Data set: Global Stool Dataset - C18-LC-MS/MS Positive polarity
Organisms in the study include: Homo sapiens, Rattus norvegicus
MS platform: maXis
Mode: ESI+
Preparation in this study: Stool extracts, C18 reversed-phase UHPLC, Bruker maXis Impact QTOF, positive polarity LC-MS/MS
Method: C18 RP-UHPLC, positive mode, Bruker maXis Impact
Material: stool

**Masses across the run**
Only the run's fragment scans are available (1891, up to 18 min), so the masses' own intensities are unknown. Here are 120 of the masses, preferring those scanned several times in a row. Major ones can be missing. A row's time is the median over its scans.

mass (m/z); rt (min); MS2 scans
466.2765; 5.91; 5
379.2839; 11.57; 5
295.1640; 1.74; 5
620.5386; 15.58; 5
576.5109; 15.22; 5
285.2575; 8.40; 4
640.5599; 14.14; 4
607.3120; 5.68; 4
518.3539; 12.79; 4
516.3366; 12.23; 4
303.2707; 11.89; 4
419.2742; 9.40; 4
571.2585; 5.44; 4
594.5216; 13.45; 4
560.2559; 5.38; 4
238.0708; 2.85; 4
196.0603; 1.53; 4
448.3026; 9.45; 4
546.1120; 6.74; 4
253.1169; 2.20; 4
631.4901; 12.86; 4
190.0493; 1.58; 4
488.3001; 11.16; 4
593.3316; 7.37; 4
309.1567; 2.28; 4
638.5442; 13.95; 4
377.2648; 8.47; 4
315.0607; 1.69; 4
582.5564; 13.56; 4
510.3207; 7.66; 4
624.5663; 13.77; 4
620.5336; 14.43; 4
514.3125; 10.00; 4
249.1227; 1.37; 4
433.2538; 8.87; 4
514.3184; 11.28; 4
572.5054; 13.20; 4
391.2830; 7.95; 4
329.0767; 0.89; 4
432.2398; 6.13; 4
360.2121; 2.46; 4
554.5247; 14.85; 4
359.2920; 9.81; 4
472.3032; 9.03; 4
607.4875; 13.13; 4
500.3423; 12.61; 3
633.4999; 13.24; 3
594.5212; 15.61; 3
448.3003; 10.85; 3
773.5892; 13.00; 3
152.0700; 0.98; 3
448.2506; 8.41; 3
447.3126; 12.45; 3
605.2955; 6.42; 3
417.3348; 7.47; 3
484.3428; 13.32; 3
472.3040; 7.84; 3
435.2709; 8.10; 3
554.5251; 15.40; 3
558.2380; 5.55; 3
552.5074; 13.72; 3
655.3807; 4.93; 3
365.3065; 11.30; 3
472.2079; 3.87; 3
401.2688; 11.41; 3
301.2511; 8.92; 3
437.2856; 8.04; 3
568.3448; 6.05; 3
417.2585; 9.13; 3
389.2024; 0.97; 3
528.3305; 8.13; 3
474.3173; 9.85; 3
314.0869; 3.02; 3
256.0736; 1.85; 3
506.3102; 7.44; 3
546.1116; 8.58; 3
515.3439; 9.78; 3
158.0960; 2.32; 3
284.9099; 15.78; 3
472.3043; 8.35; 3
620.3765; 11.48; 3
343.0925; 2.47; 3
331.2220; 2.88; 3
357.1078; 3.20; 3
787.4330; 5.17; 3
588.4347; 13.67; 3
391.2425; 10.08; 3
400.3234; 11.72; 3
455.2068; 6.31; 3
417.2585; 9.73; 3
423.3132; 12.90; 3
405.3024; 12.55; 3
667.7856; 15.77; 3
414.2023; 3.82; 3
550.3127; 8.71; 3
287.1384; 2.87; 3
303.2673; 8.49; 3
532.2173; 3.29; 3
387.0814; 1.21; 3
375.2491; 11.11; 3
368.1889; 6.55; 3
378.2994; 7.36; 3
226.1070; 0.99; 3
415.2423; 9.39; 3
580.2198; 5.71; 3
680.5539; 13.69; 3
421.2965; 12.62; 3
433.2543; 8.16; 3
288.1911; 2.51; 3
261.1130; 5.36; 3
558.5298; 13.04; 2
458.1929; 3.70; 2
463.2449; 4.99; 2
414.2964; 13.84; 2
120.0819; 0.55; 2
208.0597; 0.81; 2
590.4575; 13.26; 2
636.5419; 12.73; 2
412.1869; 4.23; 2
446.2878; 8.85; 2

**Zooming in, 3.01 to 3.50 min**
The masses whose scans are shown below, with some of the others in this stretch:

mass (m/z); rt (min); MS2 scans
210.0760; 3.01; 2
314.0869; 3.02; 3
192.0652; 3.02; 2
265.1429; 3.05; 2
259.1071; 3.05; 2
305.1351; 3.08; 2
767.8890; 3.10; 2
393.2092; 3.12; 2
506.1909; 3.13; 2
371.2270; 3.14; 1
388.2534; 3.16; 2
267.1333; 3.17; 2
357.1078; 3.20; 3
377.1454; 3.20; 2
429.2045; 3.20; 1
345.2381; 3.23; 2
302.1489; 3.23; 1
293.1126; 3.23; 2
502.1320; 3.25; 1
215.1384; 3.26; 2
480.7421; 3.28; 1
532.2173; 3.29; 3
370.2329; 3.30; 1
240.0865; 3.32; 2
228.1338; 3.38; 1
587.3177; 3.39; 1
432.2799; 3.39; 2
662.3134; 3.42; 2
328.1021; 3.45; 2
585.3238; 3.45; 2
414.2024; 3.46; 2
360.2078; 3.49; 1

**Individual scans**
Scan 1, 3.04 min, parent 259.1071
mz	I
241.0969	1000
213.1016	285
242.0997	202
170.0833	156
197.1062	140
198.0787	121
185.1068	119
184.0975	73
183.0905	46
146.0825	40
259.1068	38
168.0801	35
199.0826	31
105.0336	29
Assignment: Formula only (level 4): C14H14N2O3, [M+H]+.
Peaks: 170.0833 C11H10N2+•; 183.0905 C12H11N2+; 185.1068 C12H13N2+; 197.1062 C13H13N2+; 198.0787 C12H10N2O+•; 213.1016 C13H13N2O+; 241.0969 C14H13N2O2+; 259.1068 C14H15N2O3+ precursor

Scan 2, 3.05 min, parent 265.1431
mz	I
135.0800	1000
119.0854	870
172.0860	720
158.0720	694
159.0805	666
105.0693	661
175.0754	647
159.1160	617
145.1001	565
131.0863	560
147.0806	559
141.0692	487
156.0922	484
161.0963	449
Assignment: Ion C15H21O4+, likely [M+H]+ of C15H20O4; structure open.
Peaks: 105.0693 C8H9+; 119.0854 C9H11+; 135.0800 C9H11O+; 141.0692 C11H9+; 145.1001 C11H13+; 147.0806 C10H11O+; 156.0922 C12H12+•; 158.0720 C11H10O+•; 159.0805 C11H11O+; 159.1160 C12H15+; 161.0963 C11H13O+; 175.0754 C11H11O2+

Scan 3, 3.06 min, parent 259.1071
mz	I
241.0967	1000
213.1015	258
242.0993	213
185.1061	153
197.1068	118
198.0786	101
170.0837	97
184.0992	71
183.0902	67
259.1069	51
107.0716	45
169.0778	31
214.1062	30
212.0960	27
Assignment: Ion C14H15N2O3+, likely [M+H]+ of C14H14N2O3; structure open.
Chance of each structure for C14H14N2O3 [M+H]+: 9% CC1CCc2ccc(N)c3c(=O)c(C(=O)O)cn1c23; 7% O=C(O)c1cccc2c(=O)n3c(nc12)CCCCC3 (in silico); 4% CC1CCc2cc(N)cc3c(=O)c(C(=O)O)cn1c23; 80% not listed
Peaks: 183.0902 C12H11N2+; 185.1061 C12H13N2+; 197.1068 C13H13N2+; 198.0786 C12H10N2O+•; 213.1015 C13H13N2O+; 241.0967 C14H13N2O2+; 259.1069 C14H15N2O3+ precursor

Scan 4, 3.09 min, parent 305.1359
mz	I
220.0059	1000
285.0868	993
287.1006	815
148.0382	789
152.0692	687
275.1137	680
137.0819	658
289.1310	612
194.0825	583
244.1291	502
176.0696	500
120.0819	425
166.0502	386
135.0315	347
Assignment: Formula: undetermined. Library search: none.

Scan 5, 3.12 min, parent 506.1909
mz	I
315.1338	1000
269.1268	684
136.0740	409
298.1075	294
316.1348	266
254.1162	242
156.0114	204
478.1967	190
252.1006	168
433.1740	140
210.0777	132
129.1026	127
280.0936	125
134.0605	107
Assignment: Ion C27H28N3O7+, likely [M+H]+ of C27H27N3O7; structure open. Class: Carboxylic acids and derivatives.
Chance of each structure for C27H27N3O7 [M+H]+: 14% NC1Cc2ccc(O)c(c2)Oc2ccc(cc2)CC(C(=O)O)NC(=O)C(Cc2ccc(O)cc2)NC1=O (in silico); 3% NC1Cc2ccc(cc2)Oc2cc(ccc2O)CC(C(=O)O)N=C(O)C(Cc2ccc(O)cc2)N=C1O (in silico); 83% not listed
Peaks: 129.1026 C6H13N2O+; 136.0740 C8H10NO+; 210.0777 C13H10N2O+•; 252.1006 C16H14NO2+; 254.1162 C16H16NO2+; 269.1268 C16H17N2O2+; 298.1075 C17H16NO4+; 315.1338 C17H19N2O4+; 433.1740 C25H25N2O5+; 478.1967 C26H28N3O6+

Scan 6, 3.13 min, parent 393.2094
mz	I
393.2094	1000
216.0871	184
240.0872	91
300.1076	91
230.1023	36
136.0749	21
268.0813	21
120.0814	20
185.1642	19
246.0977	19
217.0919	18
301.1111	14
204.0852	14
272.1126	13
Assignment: Ion C19H29N4O5+, likely [M+H]+ of C19H28N4O5; structure open. This scan alone may not settle the call.
Peaks: 136.0749 C8H10NO+; 185.1642 C10H21N2O+; 204.0852 C8H14NO5+; 216.0871 C9H14NO5+; 230.1023 C10H16NO5+; 240.0872 C11H14NO5+; 246.0977 C13H14N2O3+•; 300.1076 C16H16N2O4+•; 393.2094 C19H29N4O5+ precursor

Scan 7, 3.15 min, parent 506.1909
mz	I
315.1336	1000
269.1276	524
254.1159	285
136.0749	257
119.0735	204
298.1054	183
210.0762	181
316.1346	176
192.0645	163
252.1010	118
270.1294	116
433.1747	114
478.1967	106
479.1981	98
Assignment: Ion C27H28N3O7+, likely [M+H]+ of C27H27N3O7; structure open. Class: Carboxylic acids and derivatives.
Chance of each structure for C27H27N3O7 [M+H]+: 14% NC1Cc2ccc(O)c(c2)Oc2ccc(cc2)CC(C(=O)O)NC(=O)C(Cc2ccc(O)cc2)NC1=O (in silico); 3% NC1Cc2ccc(cc2)Oc2cc(ccc2O)CC(C(=O)O)N=C(O)C(Cc2ccc(O)cc2)N=C1O (in silico); 83% not listed
Peaks: 119.0735 C8H9N+•; 136.0749 C8H10NO+; 192.0645 C10H10NO3+; 210.0762 C10H12NO4+; 252.1010 C16H14NO2+; 254.1159 C16H16NO2+; 269.1276 C16H17N2O2+; 298.1054 C17H16NO4+; 315.1336 C17H19N2O4+; 433.1747 C25H25N2O5+; 478.1967 C26H28N3O6+

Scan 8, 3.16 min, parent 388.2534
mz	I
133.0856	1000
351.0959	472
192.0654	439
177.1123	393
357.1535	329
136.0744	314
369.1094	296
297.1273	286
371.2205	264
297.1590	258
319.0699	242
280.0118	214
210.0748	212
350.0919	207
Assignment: Ion formula probably C16H38NO9+. Much of the strong signal is not assigned to this ion.

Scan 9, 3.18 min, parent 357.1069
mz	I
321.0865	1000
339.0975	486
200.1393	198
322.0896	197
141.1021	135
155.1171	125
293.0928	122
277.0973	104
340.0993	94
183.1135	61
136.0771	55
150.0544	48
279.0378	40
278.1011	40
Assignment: Ion C18H17N2O6+, likely [M+H]+ of C18H16N2O6; structure open.
Chance of each structure for C18H16N2O6 [M+H]+: 6% minocromil, CCCc1c2nc(C(=O)O)cc(NC)c2cc2c(=O)cc(C(=O)O)oc12; 3% CC1(C)C=Cc2cc(-c3c(C(=O)O)c(N)[nH]c(=O)c3C(=O)O)ccc2O1; 3% CCCCc1cc2c(=O)cc(C(=O)O)[nH]c2c2c(=O)cc(C(=O)O)[nH]c12; 88% not listed
Peaks: 150.0544 C8H8NO2+; 277.0973 C17H13N2O2+; 321.0865 C18H13N2O4+; 339.0975 C18H15N2O5+

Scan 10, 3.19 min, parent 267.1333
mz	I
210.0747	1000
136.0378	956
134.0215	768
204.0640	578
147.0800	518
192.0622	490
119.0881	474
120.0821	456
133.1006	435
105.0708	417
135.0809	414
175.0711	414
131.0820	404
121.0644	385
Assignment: Ion formula probably C13H19N2O4+. The call may need more than this one scan.

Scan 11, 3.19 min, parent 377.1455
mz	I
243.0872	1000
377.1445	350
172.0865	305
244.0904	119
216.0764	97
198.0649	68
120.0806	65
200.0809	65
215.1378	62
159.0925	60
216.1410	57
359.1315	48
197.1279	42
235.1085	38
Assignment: [M+H]+ of C17H20N4O6: Riboflavin, Cc1cc2nc3c(=O)[nH]c(=O)nc-3n(CC(O)C(O)C(O)CO)c2cc1C. Class: Pteridines and derivatives.
Chance of each structure for C17H20N4O6 [M+H]+: 90% Riboflavin, Cc1cc2nc3c(=O)[nH]c(=O)nc-3n(CC(O)C(O)C(O)CO)c2cc1C; 10% not listed
Peaks: 120.0806 C8H10N+; 172.0865 C10H10N3+; 197.1279 C10H17N2O2+; 198.0649 C11H8N3O+; 200.0809 C11H10N3O+; 216.0764 C11H10N3O2+; 243.0872 C12H11N4O2+ from *n1c2nc(=O)[nH]c(=O)c-2nc2cc(C)c(C)cc21; 359.1315 C17H19N4O5+; 377.1445 C17H21N4O6+ precursor

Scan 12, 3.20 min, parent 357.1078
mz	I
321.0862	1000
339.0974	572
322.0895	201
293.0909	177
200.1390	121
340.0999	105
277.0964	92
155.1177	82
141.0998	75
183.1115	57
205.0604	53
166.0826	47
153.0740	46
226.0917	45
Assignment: Ion C18H17N2O6+, likely [M+H]+ of C18H16N2O6; structure open.
Chance of each structure for C18H16N2O6 [M+H]+: 6% minocromil, CCCc1c2nc(C(=O)O)cc(NC)c2cc2c(=O)cc(C(=O)O)oc12; 3% CC1(C)C=Cc2cc(-c3c(C(=O)O)c(N)[nH]c(=O)c3C(=O)O)ccc2O1; 3% CCCCc1cc2c(=O)cc(C(=O)O)[nH]c2c2c(=O)cc(C(=O)O)[nH]c12; 88% not listed
Peaks: 205.0604 C10H9N2O3+; 277.0964 C17H13N2O2+; 293.0909 C17H13N2O3+; 321.0862 C18H13N2O4+; 339.0974 C18H15N2O5+

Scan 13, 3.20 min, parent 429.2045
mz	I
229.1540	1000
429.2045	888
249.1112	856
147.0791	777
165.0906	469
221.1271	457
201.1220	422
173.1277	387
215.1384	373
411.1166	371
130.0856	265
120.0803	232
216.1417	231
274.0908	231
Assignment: Fragments with one fitting formula: 120.0803 C8H10N+. Tentative formulas, best first: C20H33N2O6S+ 0.08. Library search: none.

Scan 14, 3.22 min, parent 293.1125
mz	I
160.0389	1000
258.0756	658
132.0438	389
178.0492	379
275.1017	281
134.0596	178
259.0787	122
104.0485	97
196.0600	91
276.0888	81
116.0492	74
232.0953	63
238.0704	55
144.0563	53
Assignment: Composition C14H17N2O5+; not identified further.
Peaks: 104.0485 C7H6N+; 116.0492 C8H6N+; 132.0438 C8H6NO+; 134.0596 C8H8NO+; 160.0389 C9H6NO2+; 178.0492 C9H8NO3+; 196.0600 C9H10NO4+; 232.0953 C13H14NO3+; 238.0704 C11H12NO5+; 258.0756 C14H12NO4+; 275.1017 C14H15N2O4+

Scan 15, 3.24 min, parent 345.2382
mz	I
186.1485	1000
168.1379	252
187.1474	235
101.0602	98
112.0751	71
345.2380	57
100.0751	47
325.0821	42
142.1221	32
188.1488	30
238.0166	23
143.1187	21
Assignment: Ion C17H33N2O5+, likely [M+H]+ of C17H32N2O5; structure open.
Peaks: 100.0751 C5H10NO+; 101.0602 C5H9O2+; 112.0751 C6H10NO+; 168.1379 C10H18NO+; 186.1485 C10H20NO2+; 187.1474 C14H19+; 345.2380 C17H33N2O5+ precursor

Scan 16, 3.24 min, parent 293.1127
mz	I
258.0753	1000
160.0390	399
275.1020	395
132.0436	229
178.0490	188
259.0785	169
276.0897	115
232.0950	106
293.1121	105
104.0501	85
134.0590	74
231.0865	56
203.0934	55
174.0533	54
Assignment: Composition C14H17N2O5+; not identified further.
Peaks: 104.0501 C7H6N+; 132.0436 C8H6NO+; 134.0590 C8H8NO+; 160.0390 C9H6NO2+; 174.0533 C10H8NO2+; 178.0490 C9H8NO3+; 232.0950 C13H14NO3+; 258.0753 C14H12NO4+; 275.1020 C14H15N2O4+; 293.1121 C14H17N2O5+ precursor

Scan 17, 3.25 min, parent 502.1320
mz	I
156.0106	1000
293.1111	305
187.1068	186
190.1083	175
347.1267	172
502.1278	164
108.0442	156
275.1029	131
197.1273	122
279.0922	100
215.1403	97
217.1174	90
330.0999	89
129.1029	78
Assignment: Fragments with one fitting formula: 108.0442 C6H6NO+. Formula: undetermined. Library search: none.

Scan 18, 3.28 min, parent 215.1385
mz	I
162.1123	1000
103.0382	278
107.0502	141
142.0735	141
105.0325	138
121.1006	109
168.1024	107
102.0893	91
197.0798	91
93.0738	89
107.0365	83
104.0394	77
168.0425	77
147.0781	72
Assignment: Ion formula probably C10H19N2O3+. This scan alone may not settle the call.
Peaks: 103.0382 C4H7O3+; 105.0325 C7H5O+; 121.1006 C9H13+; 162.1123 C7H16NO3+

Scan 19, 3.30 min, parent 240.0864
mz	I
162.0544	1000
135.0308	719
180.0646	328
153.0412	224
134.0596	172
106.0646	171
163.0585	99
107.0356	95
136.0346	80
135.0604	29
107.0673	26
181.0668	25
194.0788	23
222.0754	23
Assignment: Ion C11H14NO5+, likely [M+H]+ of C11H13NO5; structure open. Class: Carboxylic acids and derivatives.
Peaks: 106.0646 C7H8N+; 134.0596 C8H8NO+; 135.0308 C7H5NO2+•; 153.0412 C7H7NO3+•; 162.0544 C9H8NO2+; 180.0646 C9H10NO3+

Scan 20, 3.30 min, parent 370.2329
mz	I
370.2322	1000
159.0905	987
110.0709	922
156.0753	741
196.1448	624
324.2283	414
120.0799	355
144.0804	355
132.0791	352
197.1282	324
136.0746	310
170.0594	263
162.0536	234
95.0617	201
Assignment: Composition C18H32N3O5+; not identified further. This scan alone may not settle the call.
Peaks: 110.0709 C5H8N3+; 120.0799 C8H10N+; 132.0791 C9H10N+; 136.0746 C8H10NO+; 144.0804 C10H10N+; 156.0753 C6H10N3O2+; 159.0905 C10H11N2+; 162.0536 C9H8NO2+; 170.0594 C11H8NO+; 197.1282 C10H17N2O2+; 324.2283 C17H30N3O3+

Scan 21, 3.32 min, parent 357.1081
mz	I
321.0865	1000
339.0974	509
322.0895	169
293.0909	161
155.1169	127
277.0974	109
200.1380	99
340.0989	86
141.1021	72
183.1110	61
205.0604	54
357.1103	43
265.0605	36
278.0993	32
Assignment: Ion C18H17N2O6+, likely [M+H]+ of C18H16N2O6; structure open.
Chance of each structure for C18H16N2O6 [M+H]+: 6% minocromil, CCCc1c2nc(C(=O)O)cc(NC)c2cc2c(=O)cc(C(=O)O)oc12; 3% CC1(C)C=Cc2cc(-c3c(C(=O)O)c(N)[nH]c(=O)c3C(=O)O)ccc2O1; 3% CCCCc1cc2c(=O)cc(C(=O)O)[nH]c2c2c(=O)cc(C(=O)O)[nH]c12; 88% not listed
Peaks: 205.0604 C10H9N2O3+; 277.0974 C17H13N2O2+; 293.0909 C17H13N2O3+; 321.0865 C18H13N2O4+; 339.0974 C18H15N2O5+; 357.1103 C18H17N2O6+ precursor

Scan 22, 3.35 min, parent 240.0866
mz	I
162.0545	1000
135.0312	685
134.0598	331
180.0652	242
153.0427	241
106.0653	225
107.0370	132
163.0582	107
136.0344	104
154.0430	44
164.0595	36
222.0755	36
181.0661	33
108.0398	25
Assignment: Ion C11H14NO5+, likely [M+H]+ of C11H13NO5; structure open.
Peaks: 106.0653 C7H8N+; 107.0370 C6H5NO+•; 134.0598 C8H8NO+; 135.0312 C7H5NO2+•; 162.0545 C9H8NO2+; 180.0652 C9H10NO3+

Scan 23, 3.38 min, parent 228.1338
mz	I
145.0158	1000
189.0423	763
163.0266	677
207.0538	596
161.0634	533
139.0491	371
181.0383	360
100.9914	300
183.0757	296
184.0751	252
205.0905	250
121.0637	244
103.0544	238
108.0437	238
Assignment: Precursor loses C2H7N to 183.0757. Fragments with one fitting formula: 139.0491 C6H7N2O2+. Formula: undetermined. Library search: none.

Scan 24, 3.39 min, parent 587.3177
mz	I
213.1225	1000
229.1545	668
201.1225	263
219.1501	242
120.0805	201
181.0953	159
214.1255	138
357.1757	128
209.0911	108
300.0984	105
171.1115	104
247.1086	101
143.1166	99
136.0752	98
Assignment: Fragments with one fitting formula: 120.0805 C8H10N+. Formula: undetermined. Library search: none.

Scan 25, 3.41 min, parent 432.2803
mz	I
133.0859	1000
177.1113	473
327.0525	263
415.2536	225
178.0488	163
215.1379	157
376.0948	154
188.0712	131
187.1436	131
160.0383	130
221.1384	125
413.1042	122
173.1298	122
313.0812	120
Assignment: [M+NH4]+ of C18H38O10; best candidate, uncertain: Nonaethylene glycol, OCCOCCOCCOCCOCCOCCOCCOCCOCCO. This scan alone may not settle the call.
Chance of each structure for C18H38O10 [M+NH4]+: 56% Nonaethylene glycol, OCCOCCOCCOCCOCCOCCOCCOCCOCCO; 44% not listed
Peaks: 133.0859 C6H13O3+; 160.0383 C9H6NO2+; 177.1113 C8H17O4+; 178.0488 C9H8NO3+; 221.1384 C10H21O5+; 415.2536 C18H39O10+

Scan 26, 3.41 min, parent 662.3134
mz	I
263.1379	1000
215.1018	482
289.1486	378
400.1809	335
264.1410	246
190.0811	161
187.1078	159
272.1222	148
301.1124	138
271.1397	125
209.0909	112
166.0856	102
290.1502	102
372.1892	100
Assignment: Ion C30H44N7O10+, likely [M+H]+ of C30H43N7O10; structure open.
Chance of each structure for C30H43N7O10 [M+H]+: 20% CC(C)C(N)C(=O)NC(CC(=O)O)C(=O)NCC(=O)NC(CCC(N)=O)C(=O)N1CCCC1C(=O)NC(Cc1ccccc1)C(=O)O (in silico); 80% not listed
Peaks: 166.0856 C9H12NO2+; 187.1078 C8H15N2O3+; 190.0811 C6H12N3O4+; 209.0909 C10H13N2O3+; 263.1379 C14H19N2O3+; 271.1397 C11H19N4O4+; 272.1222 C11H18N3O5+; 289.1486 C11H21N4O5+; 372.1892 C20H26N3O4+; 400.1809 C16H26N5O7+

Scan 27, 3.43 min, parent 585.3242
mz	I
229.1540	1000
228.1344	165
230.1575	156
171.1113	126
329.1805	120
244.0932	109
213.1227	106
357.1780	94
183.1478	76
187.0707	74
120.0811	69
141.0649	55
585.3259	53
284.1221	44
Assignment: Ion C26H45N6O9+, likely [M+H]+ of C26H44N6O9; structure open.
Peaks: 120.0811 C8H10N+; 141.0649 C6H9N2O2+; 171.1113 C8H15N2O2+; 183.1478 C10H19N2O+; 213.1227 C10H17N2O3+; 229.1540 C11H21N2O3+; 284.1221 C12H18N3O5+; 585.3259 C26H45N6O9+ precursor

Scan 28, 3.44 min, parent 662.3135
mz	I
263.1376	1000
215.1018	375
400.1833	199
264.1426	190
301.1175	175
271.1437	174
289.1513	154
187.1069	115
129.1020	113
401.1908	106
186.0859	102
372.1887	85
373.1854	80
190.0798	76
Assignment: Ion C30H44N7O10+, likely [M+H]+ of C30H43N7O10; structure open.
Chance of each structure for C30H43N7O10 [M+H]+: 20% CC(C)C(N)C(=O)NC(CC(=O)O)C(=O)NCC(=O)NC(CCC(N)=O)C(=O)N1CCCC1C(=O)NC(Cc1ccccc1)C(=O)O (in silico); 80% not listed
Peaks: 129.1020 C6H13N2O+; 186.0859 C7H12N3O3+; 187.1069 C8H15N2O3+; 263.1376 C14H19N2O3+; 271.1437 C16H19N2O2+

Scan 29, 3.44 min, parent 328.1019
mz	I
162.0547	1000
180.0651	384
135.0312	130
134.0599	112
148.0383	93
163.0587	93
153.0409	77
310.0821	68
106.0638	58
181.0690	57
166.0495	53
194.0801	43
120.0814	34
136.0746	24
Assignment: Ion C14H18NO8+, likely [M+H]+ of C14H17NO8; structure open.
Peaks: 106.0638 C7H8N+; 134.0599 C8H8NO+; 135.0312 C7H5NO2+•; 148.0383 C8H6NO2+; 162.0547 C9H8NO2+; 166.0495 C8H8NO3+; 180.0651 C9H10NO3+; 194.0801 C10H12NO3+

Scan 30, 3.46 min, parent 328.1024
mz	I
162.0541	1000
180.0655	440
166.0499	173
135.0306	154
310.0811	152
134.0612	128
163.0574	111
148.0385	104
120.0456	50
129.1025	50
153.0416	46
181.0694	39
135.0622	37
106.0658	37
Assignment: Ion C14H18NO8+, likely [M+H]+ of C14H17NO8; structure open.
Peaks: 135.0306 C7H5NO2+•; 148.0385 C8H6NO2+; 162.0541 C9H8NO2+; 166.0499 C8H8NO3+; 180.0655 C9H10NO3+

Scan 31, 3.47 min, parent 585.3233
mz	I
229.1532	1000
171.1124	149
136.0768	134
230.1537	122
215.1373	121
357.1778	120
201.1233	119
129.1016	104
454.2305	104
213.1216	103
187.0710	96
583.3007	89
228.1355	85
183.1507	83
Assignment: Ion C26H45N6O9+, likely [M+H]+ of C26H44N6O9; structure open. This scan alone may not settle the call.
Peaks: 129.1016 C6H13N2O+; 171.1124 C8H15N2O2+; 201.1233 C9H17N2O3+; 213.1216 C10H17N2O3+; 215.1373 C10H19N2O3+; 229.1532 C11H21N2O3+; 357.1778 C17H27NO7+•

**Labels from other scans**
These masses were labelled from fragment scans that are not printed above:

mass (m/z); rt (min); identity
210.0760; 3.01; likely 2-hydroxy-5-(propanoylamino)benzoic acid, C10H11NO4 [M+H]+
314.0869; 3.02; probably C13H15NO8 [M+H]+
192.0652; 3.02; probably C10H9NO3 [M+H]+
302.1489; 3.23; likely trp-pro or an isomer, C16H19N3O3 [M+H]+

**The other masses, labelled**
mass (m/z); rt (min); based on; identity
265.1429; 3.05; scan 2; probably C15H20O4 [M+H]+
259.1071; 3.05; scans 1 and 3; probably C14H14N2O3 [M+H]+
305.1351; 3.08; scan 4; unlabelled
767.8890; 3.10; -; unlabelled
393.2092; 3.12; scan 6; probably C19H28N4O5 [M+H]+
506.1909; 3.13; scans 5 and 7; probably C27H27N3O7 [M+H]+
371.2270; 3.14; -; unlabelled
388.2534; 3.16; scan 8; tentatively C16H38NO9+ (the spectrum may be mixed), in a PEG-type series, so probably a contaminant
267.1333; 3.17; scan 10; tentatively C13H19N2O4+
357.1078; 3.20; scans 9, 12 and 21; probably C18H16N2O6 [M+H]+
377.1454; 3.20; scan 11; Riboflavin, C17H20N4O6 [M+H]+
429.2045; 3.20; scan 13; unlabelled
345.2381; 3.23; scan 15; probably C17H32N2O5 [M+H]+
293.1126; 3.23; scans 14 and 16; C14H17N2O5+
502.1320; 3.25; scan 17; unlabelled
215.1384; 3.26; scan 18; tentatively C10H19N2O3+
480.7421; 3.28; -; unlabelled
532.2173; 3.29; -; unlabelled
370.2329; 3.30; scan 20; probably C18H32N3O5+
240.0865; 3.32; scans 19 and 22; probably C11H13NO5 [M+H]+
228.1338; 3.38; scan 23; unlabelled
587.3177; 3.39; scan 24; unlabelled
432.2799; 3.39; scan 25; tentatively Nonaethylene glycol, C18H38O10 [M+NH4]+, usually a lab contaminant
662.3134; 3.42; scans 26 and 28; probably C30H43N7O10 [M+H]+
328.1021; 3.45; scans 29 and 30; probably C14H17NO8 [M+H]+
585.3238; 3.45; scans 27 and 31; probably C26H44N6O9 [M+H]+
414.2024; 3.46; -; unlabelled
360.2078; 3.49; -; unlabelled